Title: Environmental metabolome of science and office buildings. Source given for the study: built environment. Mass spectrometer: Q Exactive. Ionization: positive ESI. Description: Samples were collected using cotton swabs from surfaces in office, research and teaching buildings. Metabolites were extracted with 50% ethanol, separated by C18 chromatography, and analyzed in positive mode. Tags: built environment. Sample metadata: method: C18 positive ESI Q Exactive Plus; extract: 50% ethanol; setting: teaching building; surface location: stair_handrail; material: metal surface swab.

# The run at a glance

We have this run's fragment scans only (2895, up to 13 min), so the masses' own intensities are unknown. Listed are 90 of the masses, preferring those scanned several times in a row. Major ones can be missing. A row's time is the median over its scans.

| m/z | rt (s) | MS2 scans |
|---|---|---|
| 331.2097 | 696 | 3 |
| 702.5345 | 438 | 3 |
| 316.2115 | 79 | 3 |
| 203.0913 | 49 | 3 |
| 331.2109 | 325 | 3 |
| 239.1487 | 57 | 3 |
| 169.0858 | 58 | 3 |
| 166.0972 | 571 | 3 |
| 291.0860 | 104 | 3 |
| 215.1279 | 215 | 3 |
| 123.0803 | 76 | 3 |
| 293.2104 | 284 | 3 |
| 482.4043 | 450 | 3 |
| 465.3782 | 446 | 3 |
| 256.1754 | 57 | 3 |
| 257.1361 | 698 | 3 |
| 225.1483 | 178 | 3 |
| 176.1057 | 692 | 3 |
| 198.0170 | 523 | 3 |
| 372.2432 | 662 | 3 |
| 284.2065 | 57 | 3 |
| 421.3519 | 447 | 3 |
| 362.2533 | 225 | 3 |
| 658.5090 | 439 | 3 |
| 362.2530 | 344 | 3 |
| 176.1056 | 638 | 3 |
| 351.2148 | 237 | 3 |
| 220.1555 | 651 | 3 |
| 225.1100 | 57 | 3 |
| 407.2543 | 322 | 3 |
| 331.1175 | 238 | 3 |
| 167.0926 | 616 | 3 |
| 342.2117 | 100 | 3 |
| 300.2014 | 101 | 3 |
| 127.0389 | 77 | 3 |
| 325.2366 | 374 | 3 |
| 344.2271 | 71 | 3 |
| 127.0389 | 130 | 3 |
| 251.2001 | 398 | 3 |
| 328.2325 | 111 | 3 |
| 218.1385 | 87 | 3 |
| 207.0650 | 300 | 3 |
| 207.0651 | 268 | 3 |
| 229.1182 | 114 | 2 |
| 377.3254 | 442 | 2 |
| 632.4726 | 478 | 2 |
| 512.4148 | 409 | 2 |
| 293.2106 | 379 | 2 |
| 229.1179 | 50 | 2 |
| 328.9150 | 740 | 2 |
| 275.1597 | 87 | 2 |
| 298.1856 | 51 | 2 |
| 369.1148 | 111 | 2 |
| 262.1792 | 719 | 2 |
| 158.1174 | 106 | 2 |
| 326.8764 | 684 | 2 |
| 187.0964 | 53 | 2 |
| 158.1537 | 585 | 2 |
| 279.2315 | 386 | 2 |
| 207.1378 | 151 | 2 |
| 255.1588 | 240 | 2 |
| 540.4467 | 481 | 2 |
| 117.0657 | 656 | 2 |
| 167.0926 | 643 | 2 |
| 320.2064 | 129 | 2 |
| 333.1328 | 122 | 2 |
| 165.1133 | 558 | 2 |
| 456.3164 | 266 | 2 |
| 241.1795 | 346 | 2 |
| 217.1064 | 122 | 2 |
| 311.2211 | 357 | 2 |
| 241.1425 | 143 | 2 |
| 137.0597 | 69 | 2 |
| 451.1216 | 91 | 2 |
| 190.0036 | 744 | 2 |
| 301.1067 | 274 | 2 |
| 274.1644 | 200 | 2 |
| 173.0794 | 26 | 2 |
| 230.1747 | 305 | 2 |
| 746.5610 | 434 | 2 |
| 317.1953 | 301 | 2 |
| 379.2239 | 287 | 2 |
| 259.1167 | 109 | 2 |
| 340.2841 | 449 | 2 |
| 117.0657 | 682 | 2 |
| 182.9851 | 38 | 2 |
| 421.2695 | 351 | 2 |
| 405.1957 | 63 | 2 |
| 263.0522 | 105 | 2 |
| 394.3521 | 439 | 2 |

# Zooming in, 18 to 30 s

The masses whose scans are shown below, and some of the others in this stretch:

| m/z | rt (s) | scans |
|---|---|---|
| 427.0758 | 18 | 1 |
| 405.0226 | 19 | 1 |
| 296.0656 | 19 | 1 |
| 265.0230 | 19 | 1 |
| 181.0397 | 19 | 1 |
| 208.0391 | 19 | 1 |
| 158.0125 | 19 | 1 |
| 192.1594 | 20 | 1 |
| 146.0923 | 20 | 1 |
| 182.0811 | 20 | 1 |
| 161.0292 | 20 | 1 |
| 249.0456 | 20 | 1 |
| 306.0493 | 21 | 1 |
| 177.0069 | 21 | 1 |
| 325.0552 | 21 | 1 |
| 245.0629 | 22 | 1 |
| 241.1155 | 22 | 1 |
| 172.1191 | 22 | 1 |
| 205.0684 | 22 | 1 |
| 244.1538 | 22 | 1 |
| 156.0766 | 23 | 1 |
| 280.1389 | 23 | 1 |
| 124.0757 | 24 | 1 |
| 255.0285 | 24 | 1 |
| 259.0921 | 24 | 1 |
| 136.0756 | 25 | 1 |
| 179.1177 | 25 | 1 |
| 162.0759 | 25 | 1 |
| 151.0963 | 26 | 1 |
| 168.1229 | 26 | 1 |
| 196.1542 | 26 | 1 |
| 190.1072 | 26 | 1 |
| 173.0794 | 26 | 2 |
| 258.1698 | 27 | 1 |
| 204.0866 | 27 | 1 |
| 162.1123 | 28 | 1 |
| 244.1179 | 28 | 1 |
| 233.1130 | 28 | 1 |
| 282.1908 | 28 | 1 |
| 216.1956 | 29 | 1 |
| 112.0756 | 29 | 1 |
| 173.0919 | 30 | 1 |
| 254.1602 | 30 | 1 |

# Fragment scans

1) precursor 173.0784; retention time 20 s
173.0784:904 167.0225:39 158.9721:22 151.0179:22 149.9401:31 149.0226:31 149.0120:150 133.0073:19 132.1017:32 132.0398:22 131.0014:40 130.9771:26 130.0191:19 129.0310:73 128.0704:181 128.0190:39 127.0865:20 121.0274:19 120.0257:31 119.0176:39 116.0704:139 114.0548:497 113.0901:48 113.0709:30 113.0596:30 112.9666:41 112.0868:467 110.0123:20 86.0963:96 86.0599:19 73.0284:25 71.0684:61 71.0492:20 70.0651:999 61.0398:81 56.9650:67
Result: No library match. No formula scored well. Low-mass fragments fit 128.0704 C6H10NO2+, 116.0704 C5H10NO2+, 114.0548 C5H8NO2+, 112.0868 C5H10N3+, 70.0651 C4H8N+. Possible markers: 70.0651 (proline immonium).

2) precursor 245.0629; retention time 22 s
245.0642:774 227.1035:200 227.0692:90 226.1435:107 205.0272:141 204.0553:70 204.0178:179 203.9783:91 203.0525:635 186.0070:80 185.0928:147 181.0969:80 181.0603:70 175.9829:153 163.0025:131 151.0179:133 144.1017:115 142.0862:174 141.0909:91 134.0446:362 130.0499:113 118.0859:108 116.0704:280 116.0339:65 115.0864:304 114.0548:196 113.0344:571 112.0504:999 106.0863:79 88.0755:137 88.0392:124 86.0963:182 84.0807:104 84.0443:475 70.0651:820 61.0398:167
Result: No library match. No formula scored well. Precursor loses C2H2O to 203.0525. Low-mass fragments fit 116.0339 C4H6NO3+, 114.0548 C5H8NO2+, 113.0344 C4H5N2O2+, 112.0504 C4H6N3O+, 88.0392 C3H6NO2+, 84.0443 C4H6NO+, 70.0651 C4H8N+. Possible markers: 84.0443 (glutamate or glutamine fragment), 70.0651 (proline immonium).

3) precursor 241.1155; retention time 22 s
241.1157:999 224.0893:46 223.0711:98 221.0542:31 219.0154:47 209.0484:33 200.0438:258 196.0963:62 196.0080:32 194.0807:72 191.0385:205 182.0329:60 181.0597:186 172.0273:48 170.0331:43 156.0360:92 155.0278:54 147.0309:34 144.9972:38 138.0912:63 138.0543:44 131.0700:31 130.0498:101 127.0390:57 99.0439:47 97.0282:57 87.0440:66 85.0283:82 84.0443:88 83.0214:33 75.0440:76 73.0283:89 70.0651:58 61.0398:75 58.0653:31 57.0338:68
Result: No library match. No formula scored well. Precursor loses NH3 to 224.0893. Low-mass fragments fit 131.0700 C6H11O3+, 130.0498 C5H8NO3+, 99.0439 C5H7O2+, 87.0440 C4H7O2+, 85.0283 C4H5O2+, 84.0443 C4H6NO+, 75.0440 C3H7O2+, 73.0283 C3H5O2+, 70.0651 C4H8N+, 58.0653 C3H8N+, 57.0338 C3H5O+. Possible markers: 84.0443 (glutamate or glutamine fragment), 70.0651 (proline immonium).

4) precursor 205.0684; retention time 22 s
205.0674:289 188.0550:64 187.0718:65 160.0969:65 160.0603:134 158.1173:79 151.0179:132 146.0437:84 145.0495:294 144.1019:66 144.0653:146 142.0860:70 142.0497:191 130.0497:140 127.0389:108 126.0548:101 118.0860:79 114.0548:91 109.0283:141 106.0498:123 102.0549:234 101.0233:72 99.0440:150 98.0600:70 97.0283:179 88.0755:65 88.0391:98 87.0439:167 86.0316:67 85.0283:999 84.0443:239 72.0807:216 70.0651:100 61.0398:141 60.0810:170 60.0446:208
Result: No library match. No formula scored well. Low-mass fragments fit 160.0603 C6H10NO4+, 130.0497 C5H8NO3+, 126.0548 C6H8NO2+, 114.0548 C5H8NO2+, 102.0549 C4H8NO2+, 98.0600 C5H8NO+, 88.0391 C3H6NO2+, 84.0443 C4H6NO+, 70.0651 C4H8N+, 60.0446 C2H6NO+. Possible markers: 84.0443 (glutamate or glutamine fragment).

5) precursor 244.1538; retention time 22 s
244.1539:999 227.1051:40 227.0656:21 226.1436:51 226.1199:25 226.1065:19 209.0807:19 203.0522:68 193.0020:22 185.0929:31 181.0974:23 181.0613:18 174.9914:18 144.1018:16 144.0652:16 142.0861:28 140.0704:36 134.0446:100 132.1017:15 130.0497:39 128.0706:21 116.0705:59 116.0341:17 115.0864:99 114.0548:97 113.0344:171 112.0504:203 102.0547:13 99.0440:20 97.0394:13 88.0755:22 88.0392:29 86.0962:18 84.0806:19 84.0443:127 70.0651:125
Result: Best ion formula, uncertain: C12H22NO4+. Estimated probability 0.59.
Annotated peaks:
244.1539: C12H22NO4+ precursor
226.1436: C12H20NO3+
226.1199: C12H18O4+•
144.1018: C7H14NO2+
144.0652: C6H10NO3+
142.0861: C7H12NO2+
140.0704: C7H10NO2+
134.0446: C4H8NO4+
132.1017: C6H14NO2+
130.0497: C5H8NO3+
128.0706: C6H10NO2+
116.0705: C5H10NO2+
116.0341: C4H6NO3+
114.0548: C5H8NO2+
102.0547: C4H8NO2+
99.0440: C5H7O2+
88.0755: C4H10NO+
88.0392: C3H6NO2+
86.0962: C5H12N+
84.0806: C5H10N+
84.0443: C4H6NO+
70.0651: C4H8N+

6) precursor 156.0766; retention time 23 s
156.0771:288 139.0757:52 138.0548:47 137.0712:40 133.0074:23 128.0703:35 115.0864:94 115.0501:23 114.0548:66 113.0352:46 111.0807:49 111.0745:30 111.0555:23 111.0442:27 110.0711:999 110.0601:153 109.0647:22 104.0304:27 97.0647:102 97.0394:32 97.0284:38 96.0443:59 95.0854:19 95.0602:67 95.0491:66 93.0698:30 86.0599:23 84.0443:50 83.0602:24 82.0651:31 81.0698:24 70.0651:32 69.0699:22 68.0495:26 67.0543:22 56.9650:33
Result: [M+H]+ of C6H9N3O2, probably histidine, NC(Cc1c[nH]cn1)C(=O)O. Estimated probability 0.75. Likely class: Carboxylic acids and derivatives.
Candidates for C6H9N3O2 [M+H]+, with the chance of each:
histidine, NC(Cc1c[nH]cn1)C(=O)O: 0.75
2-(2-amino-1H-imidazol-5-yl)propanoic acid, CC(C(=O)O)c1cnc(N)[nH]1: 0.04
none of these: 0.21
Annotated peaks:
156.0771: C6H10N3O2+ precursor
114.0548: C5H8NO2+
113.0352: C4H5N2O2+
110.0711: C5H8N3+ histidine immonium
96.0443: C5H6NO+
95.0602: C5H7N2+
84.0443: C4H6NO+

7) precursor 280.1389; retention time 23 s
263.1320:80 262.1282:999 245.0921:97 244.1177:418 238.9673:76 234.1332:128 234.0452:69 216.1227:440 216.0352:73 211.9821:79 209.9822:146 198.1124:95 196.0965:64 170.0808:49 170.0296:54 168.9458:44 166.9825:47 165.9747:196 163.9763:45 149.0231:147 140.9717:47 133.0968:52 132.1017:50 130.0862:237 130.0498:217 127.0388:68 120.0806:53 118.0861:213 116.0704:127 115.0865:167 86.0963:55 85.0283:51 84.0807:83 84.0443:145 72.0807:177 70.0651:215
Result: Likely formula C11H21NO7 ([M+H]+, ion C11H22NO7+). Estimated probability 0.93. Likely class: Carboxylic acids and derivatives.
Candidates for C11H21NO7 [M+H]+, with the chance of each:
N-(1-Deoxy-1-fructosyl)valine, CC(C)C(NCC1(O)OC(CO)C(O)C1O)C(=O)O: 0.15
CC(C)C(NCC(=O)C(O)C(O)C(O)CO)C(=O)O: 0.08
N-(1-deoxy-fructopyranos-1-yl)-valine betaine, CC(C)C(NCC1(O)OCC(O)C(O)C1O)C(=O)O: 0.07
none of these: 0.70
Annotated peaks:
262.1282: C11H20NO6+
244.1177: C11H18NO5+
234.1332: C10H20NO5+
216.1227: C10H18NO4+
198.1124: C10H16NO3+
196.0965: C10H14NO3+
170.0808: C8H12NO3+
170.0296: C3H8NO7+
149.0231: C8H5O3+
132.1017: C6H14NO2+
130.0862: C6H12NO2+
130.0498: C5H8NO3+
127.0388: C6H7O3+
120.0806: C8H10N+
118.0861: C5H12NO2+
116.0704: C5H10NO2+
86.0963: C5H12N+
85.0283: C4H5O2+
84.0807: C5H10N+
84.0443: C4H6NO+
72.0807: C4H10N+
70.0651: C4H8N+

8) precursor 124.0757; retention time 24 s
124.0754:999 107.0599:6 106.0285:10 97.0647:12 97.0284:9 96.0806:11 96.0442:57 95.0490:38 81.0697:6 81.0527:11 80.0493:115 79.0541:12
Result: The ion is C7H10NO+. This scan alone may not settle the call. Estimated probability 0.96.
Annotated peaks:
124.0754: C7H10NO+ precursor
97.0647: C6H9O+
96.0806: C6H10N+
96.0442: C5H6NO+
95.0490: C6H7O+
81.0697: C6H9+
80.0493: C5H6N+
79.0541: C6H7+

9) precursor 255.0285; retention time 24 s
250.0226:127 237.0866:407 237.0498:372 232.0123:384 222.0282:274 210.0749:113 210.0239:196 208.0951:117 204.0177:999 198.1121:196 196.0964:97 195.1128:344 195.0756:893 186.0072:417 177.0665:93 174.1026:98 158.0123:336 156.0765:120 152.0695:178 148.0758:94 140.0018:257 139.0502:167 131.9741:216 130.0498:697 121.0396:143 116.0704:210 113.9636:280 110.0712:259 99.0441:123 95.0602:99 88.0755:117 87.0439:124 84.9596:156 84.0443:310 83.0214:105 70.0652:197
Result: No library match. No formula scored well. Low-mass fragments fit 139.0502 C6H7N2O2+, 130.0498 C5H8NO3+, 116.0704 C5H10NO2+, 99.0441 C5H7O2+, 95.0602 C5H7N2+, 88.0755 C4H10NO+, 87.0439 C4H7O2+, 84.0443 C4H6NO+, 70.0652 C4H8N+. Possible markers: 84.0443 (glutamate or glutamine fragment), 70.0652 (proline immonium).

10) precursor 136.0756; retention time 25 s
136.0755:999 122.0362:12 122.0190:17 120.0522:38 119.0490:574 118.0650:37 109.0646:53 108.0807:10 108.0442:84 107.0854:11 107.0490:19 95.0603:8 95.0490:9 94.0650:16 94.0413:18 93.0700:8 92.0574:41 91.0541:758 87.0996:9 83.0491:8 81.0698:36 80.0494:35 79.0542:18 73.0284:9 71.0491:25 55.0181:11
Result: The ion is C8H10NO+. Estimated probability 1.00.
Annotated peaks:
136.0755: C8H10NO+ precursor
119.0490: C8H7O+
118.0650: C8H8N+
109.0646: C7H9O+
108.0442: C6H6NO+
91.0541: C7H7+
81.0698: C6H9+
80.0494: C5H6N+

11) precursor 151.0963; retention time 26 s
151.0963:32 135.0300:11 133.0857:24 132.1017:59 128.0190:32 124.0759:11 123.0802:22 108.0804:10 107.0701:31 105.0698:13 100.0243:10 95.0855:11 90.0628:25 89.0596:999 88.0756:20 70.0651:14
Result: Likely formula C6H14O4 ([M+H]+, ion C6H15O4+). This scan alone may not settle the call. Estimated probability 0.93.
Candidates for C6H14O4 [M+H]+, with the chance of each:
Triethylene glycol, OCCOCCOCCO: 0.47
none of these: 0.53
Annotated peaks:
151.0963: C6H15O4+ precursor
89.0596: C4H9O2+

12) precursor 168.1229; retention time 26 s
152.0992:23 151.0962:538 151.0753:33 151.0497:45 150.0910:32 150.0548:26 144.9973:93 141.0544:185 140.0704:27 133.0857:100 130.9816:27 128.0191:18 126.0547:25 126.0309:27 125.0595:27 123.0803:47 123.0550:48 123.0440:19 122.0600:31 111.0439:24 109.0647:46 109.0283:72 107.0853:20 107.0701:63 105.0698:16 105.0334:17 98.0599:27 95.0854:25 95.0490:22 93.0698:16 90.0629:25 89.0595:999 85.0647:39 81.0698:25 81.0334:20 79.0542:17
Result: Comes out with scan 11, and together they fit one molecule, C6H14O4, as [M+H]+ there and [M+NH4]+ here. [M+NH4]+ of C6H14O4; best candidate, uncertain: Triethylene glycol, OCCOCCOCCO. Estimated probability 0.68.
Candidates for C6H14O4 [M+NH4]+, with the chance of each:
Triethylene glycol, OCCOCCOCCO: 0.68
none of these: 0.32
Annotated peaks:
151.0962: C6H15O4+
133.0857: C6H13O3+
107.0701: C4H11O3+
89.0595: C4H9O2+

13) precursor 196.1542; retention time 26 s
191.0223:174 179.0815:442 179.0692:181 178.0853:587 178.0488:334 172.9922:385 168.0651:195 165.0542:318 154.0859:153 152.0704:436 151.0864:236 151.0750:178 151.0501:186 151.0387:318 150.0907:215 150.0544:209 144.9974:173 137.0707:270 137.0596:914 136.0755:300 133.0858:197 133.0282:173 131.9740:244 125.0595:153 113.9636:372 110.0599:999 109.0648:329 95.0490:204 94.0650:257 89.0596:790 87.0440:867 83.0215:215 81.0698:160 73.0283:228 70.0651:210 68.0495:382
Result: The ion is C8H22NO4+. This scan alone may not settle the call.

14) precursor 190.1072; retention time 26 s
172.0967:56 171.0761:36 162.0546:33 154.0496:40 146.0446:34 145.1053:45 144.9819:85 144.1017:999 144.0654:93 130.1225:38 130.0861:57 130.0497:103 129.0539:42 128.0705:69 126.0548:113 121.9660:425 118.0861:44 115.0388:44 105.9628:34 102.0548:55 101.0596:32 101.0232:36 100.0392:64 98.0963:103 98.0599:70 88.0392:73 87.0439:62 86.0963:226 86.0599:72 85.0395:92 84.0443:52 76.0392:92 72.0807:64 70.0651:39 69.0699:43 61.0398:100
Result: The ion is C8H16NO4+. Estimated probability 1.00. Likely class: Carboxylic acids and derivatives.
Annotated peaks:
172.0967: C8H14NO3+
144.1017: C7H14NO2+
144.0654: C6H10NO3+
130.0861: C6H12NO2+
130.0497: C5H8NO3+
129.0539: C6H9O3+
128.0705: C6H10NO2+
126.0548: C6H8NO2+
118.0861: C5H12NO2+
115.0388: C5H7O3+
102.0548: C4H8NO2+
100.0392: C4H6NO2+
98.0963: C6H12N+
98.0599: C5H8NO+
88.0392: C3H6NO2+
87.0439: C4H7O2+
86.0963: C5H12N+
86.0599: C4H8NO+
84.0443: C4H6NO+
76.0392: C2H6NO2+
72.0807: C4H10N+
69.0699: C5H9+

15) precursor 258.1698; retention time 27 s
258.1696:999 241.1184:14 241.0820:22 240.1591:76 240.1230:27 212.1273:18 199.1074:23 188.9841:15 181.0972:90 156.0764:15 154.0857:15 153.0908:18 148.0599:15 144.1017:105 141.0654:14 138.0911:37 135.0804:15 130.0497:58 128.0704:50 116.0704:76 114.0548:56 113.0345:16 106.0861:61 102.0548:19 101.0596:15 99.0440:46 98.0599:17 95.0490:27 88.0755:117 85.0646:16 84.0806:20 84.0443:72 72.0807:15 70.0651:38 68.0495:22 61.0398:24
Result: Likely formula C13H23NO4 ([M+H]+, ion C13H24NO4+). Estimated probability 0.83.
Annotated peaks:
258.1696: C13H24NO4+ precursor
240.1591: C13H22NO3+
212.1273: C11H18NO3+
154.0857: C8H12NO2+
153.0908: C9H13O2+
148.0599: C5H10NO4+
144.1017: C7H14NO2+
138.0911: C8H12NO+
135.0804: C9H11O+
130.0497: C5H8NO3+
128.0704: C6H10NO2+
116.0704: C5H10NO2+
114.0548: C5H8NO2+
106.0861: C4H12NO2+
102.0548: C4H8NO2+
101.0596: C5H9O2+
99.0440: C5H7O2+
98.0599: C5H8NO+
95.0490: C6H7O+
88.0755: C4H10NO+
85.0646: C5H9O+
84.0806: C5H10N+
84.0443: C4H6NO+
72.0807: C4H10N+
70.0651: C4H8N+
68.0495: C4H6N+

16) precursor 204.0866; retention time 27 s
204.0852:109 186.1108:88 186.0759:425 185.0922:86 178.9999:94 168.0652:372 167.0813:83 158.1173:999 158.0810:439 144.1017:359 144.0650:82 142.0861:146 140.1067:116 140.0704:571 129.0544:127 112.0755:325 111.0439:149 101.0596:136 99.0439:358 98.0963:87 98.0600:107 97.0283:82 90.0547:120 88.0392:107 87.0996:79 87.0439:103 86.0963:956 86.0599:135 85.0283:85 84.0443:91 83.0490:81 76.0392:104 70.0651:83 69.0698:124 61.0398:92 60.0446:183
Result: Likely formula C8H13NO5 ([M+H]+, ion C8H14NO5+). Estimated probability 0.97.
Annotated peaks:
204.0852: C8H14NO5+ precursor
186.0759: C8H12NO4+
168.0652: C8H10NO3+
158.0810: C7H12NO3+
144.0650: C6H10NO3+
142.0861: C7H12NO2+
140.0704: C7H10NO2+
129.0544: C6H9O3+
112.0755: C6H10NO+
111.0439: C6H7O2+
101.0596: C5H9O2+
99.0439: C5H7O2+
98.0963: C6H12N+
98.0600: C5H8NO+
97.0283: C5H5O2+
90.0547: C3H8NO2+
88.0392: C3H6NO2+
87.0439: C4H7O2+
86.0963: C5H12N+
86.0599: C4H8NO+
85.0283: C4H5O2+
84.0443: C4H6NO+
83.0490: C5H7O+
76.0392: C2H6NO2+
70.0651: C4H8N+
69.0698: C5H9+
60.0446: C2H6NO+

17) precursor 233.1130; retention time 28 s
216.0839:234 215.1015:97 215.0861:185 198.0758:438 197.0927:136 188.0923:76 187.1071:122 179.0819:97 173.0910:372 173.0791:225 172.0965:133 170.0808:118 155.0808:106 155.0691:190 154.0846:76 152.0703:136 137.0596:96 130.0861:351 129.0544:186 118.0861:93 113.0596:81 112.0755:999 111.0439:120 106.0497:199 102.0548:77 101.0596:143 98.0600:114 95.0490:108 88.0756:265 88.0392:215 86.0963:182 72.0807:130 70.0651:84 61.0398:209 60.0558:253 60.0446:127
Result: Best ion formula, uncertain: C9H17N2O5+. Estimated probability 0.76.
Annotated peaks:
215.1015: C9H15N2O4+
198.0758: C9H12NO4+
197.0927: C9H13N2O3+
188.0923: C8H14NO4+
187.1071: C8H15N2O3+
179.0819: C9H11N2O2+
173.0910: C7H13N2O3+
172.0965: C8H14NO3+
170.0808: C8H12NO3+
155.0808: C7H11N2O2+
155.0691: C8H11O3+
152.0703: C8H10NO2+
137.0596: C8H9O2+
130.0861: C6H12NO2+
129.0544: C6H9O3+
118.0861: C5H12NO2+
113.0596: C6H9O2+
112.0755: C6H10NO+
111.0439: C6H7O2+
106.0497: C3H8NO3+
102.0548: C4H8NO2+
101.0596: C5H9O2+
98.0600: C5H8NO+
95.0490: C6H7O+
88.0756: C4H10NO+
88.0392: C3H6NO2+
86.0963: C5H12N+
72.0807: C4H10N+
70.0651: C4H8N+
60.0446: C2H6NO+

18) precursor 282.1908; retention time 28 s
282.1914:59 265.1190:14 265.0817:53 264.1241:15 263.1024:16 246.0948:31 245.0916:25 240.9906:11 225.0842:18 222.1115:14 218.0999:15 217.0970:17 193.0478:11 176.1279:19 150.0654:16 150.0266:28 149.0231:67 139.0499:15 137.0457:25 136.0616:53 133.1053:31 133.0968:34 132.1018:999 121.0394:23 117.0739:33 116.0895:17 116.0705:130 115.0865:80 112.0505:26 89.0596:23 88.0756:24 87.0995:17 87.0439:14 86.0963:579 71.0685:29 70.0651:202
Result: Likely formula C12H27NO6 ([M+H]+, ion C12H28NO6+). Estimated probability 0.79.
Candidates for C12H27NO6 [M+H]+, with the chance of each:
OCCOCCOCCOCCN(CCO)CCO: 0.18
OCCOCCNCCOCCOCCOCCO: 0.07
none of these: 0.75
Annotated peaks:
282.1914: C12H28NO6+ precursor
132.1018: C6H14NO2+
116.0705: C5H10NO2+
86.0963: C5H12N+
70.0651: C4H8N+

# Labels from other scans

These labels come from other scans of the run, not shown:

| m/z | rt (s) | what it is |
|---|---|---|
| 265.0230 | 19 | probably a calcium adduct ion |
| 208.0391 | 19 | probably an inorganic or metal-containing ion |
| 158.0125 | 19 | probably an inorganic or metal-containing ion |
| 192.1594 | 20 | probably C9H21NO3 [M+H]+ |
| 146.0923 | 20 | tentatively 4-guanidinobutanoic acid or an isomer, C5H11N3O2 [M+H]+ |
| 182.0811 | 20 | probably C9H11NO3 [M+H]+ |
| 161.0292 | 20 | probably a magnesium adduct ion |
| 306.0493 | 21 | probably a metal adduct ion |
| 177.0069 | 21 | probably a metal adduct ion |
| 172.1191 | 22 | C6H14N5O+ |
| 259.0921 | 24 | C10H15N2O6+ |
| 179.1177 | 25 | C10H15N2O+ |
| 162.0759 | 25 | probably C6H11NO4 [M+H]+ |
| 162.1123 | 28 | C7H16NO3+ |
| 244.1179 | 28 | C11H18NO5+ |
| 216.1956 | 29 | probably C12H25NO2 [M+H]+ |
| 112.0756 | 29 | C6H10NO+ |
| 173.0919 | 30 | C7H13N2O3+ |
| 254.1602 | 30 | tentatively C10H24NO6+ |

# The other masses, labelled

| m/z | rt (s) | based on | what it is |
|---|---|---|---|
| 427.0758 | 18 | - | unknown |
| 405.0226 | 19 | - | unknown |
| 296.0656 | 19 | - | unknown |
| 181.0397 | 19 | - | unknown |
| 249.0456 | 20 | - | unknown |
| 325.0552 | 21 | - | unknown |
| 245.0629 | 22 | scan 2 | unknown |
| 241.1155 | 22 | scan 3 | unknown |
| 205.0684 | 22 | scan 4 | unknown |
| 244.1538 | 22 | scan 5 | tentatively C12H22NO4+ |
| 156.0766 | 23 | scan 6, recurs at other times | likely histidine, C6H9N3O2 [M+H]+ (perhaps background, or a peak's tail) |
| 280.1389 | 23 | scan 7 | probably C11H21NO7 [M+H]+ |
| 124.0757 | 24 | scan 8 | probably C7H10NO+ |
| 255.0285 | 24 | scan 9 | unknown |
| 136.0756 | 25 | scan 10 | C8H10NO+ |
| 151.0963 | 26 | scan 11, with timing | probably [M+H]+ of the molecule that gives 168.1229 (tentatively Triethylene glycol), usually a lab contaminant |
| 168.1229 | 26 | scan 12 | tentatively Triethylene glycol, C6H14O4 [M+NH4]+, usually a lab contaminant |
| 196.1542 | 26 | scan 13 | probably C8H22NO4+ |
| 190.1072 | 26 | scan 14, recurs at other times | C8H16NO4+ (perhaps background, or a peak's tail) |
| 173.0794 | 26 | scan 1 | unknown |
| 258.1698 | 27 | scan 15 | probably C13H23NO4 [M+H]+ |
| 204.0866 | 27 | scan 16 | probably C8H13NO5 [M+H]+ |
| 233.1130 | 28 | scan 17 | tentatively C9H17N2O5+ |
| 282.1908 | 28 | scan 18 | probably C12H27NO6 [M+H]+ |

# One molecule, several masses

- At 26 s, 2 masses probably come from one molecule, tentatively Triethylene glycol (C6H14O4), usually a lab contaminant: 168.1229 [M+NH4]+ and 151.0963 [M+H]+.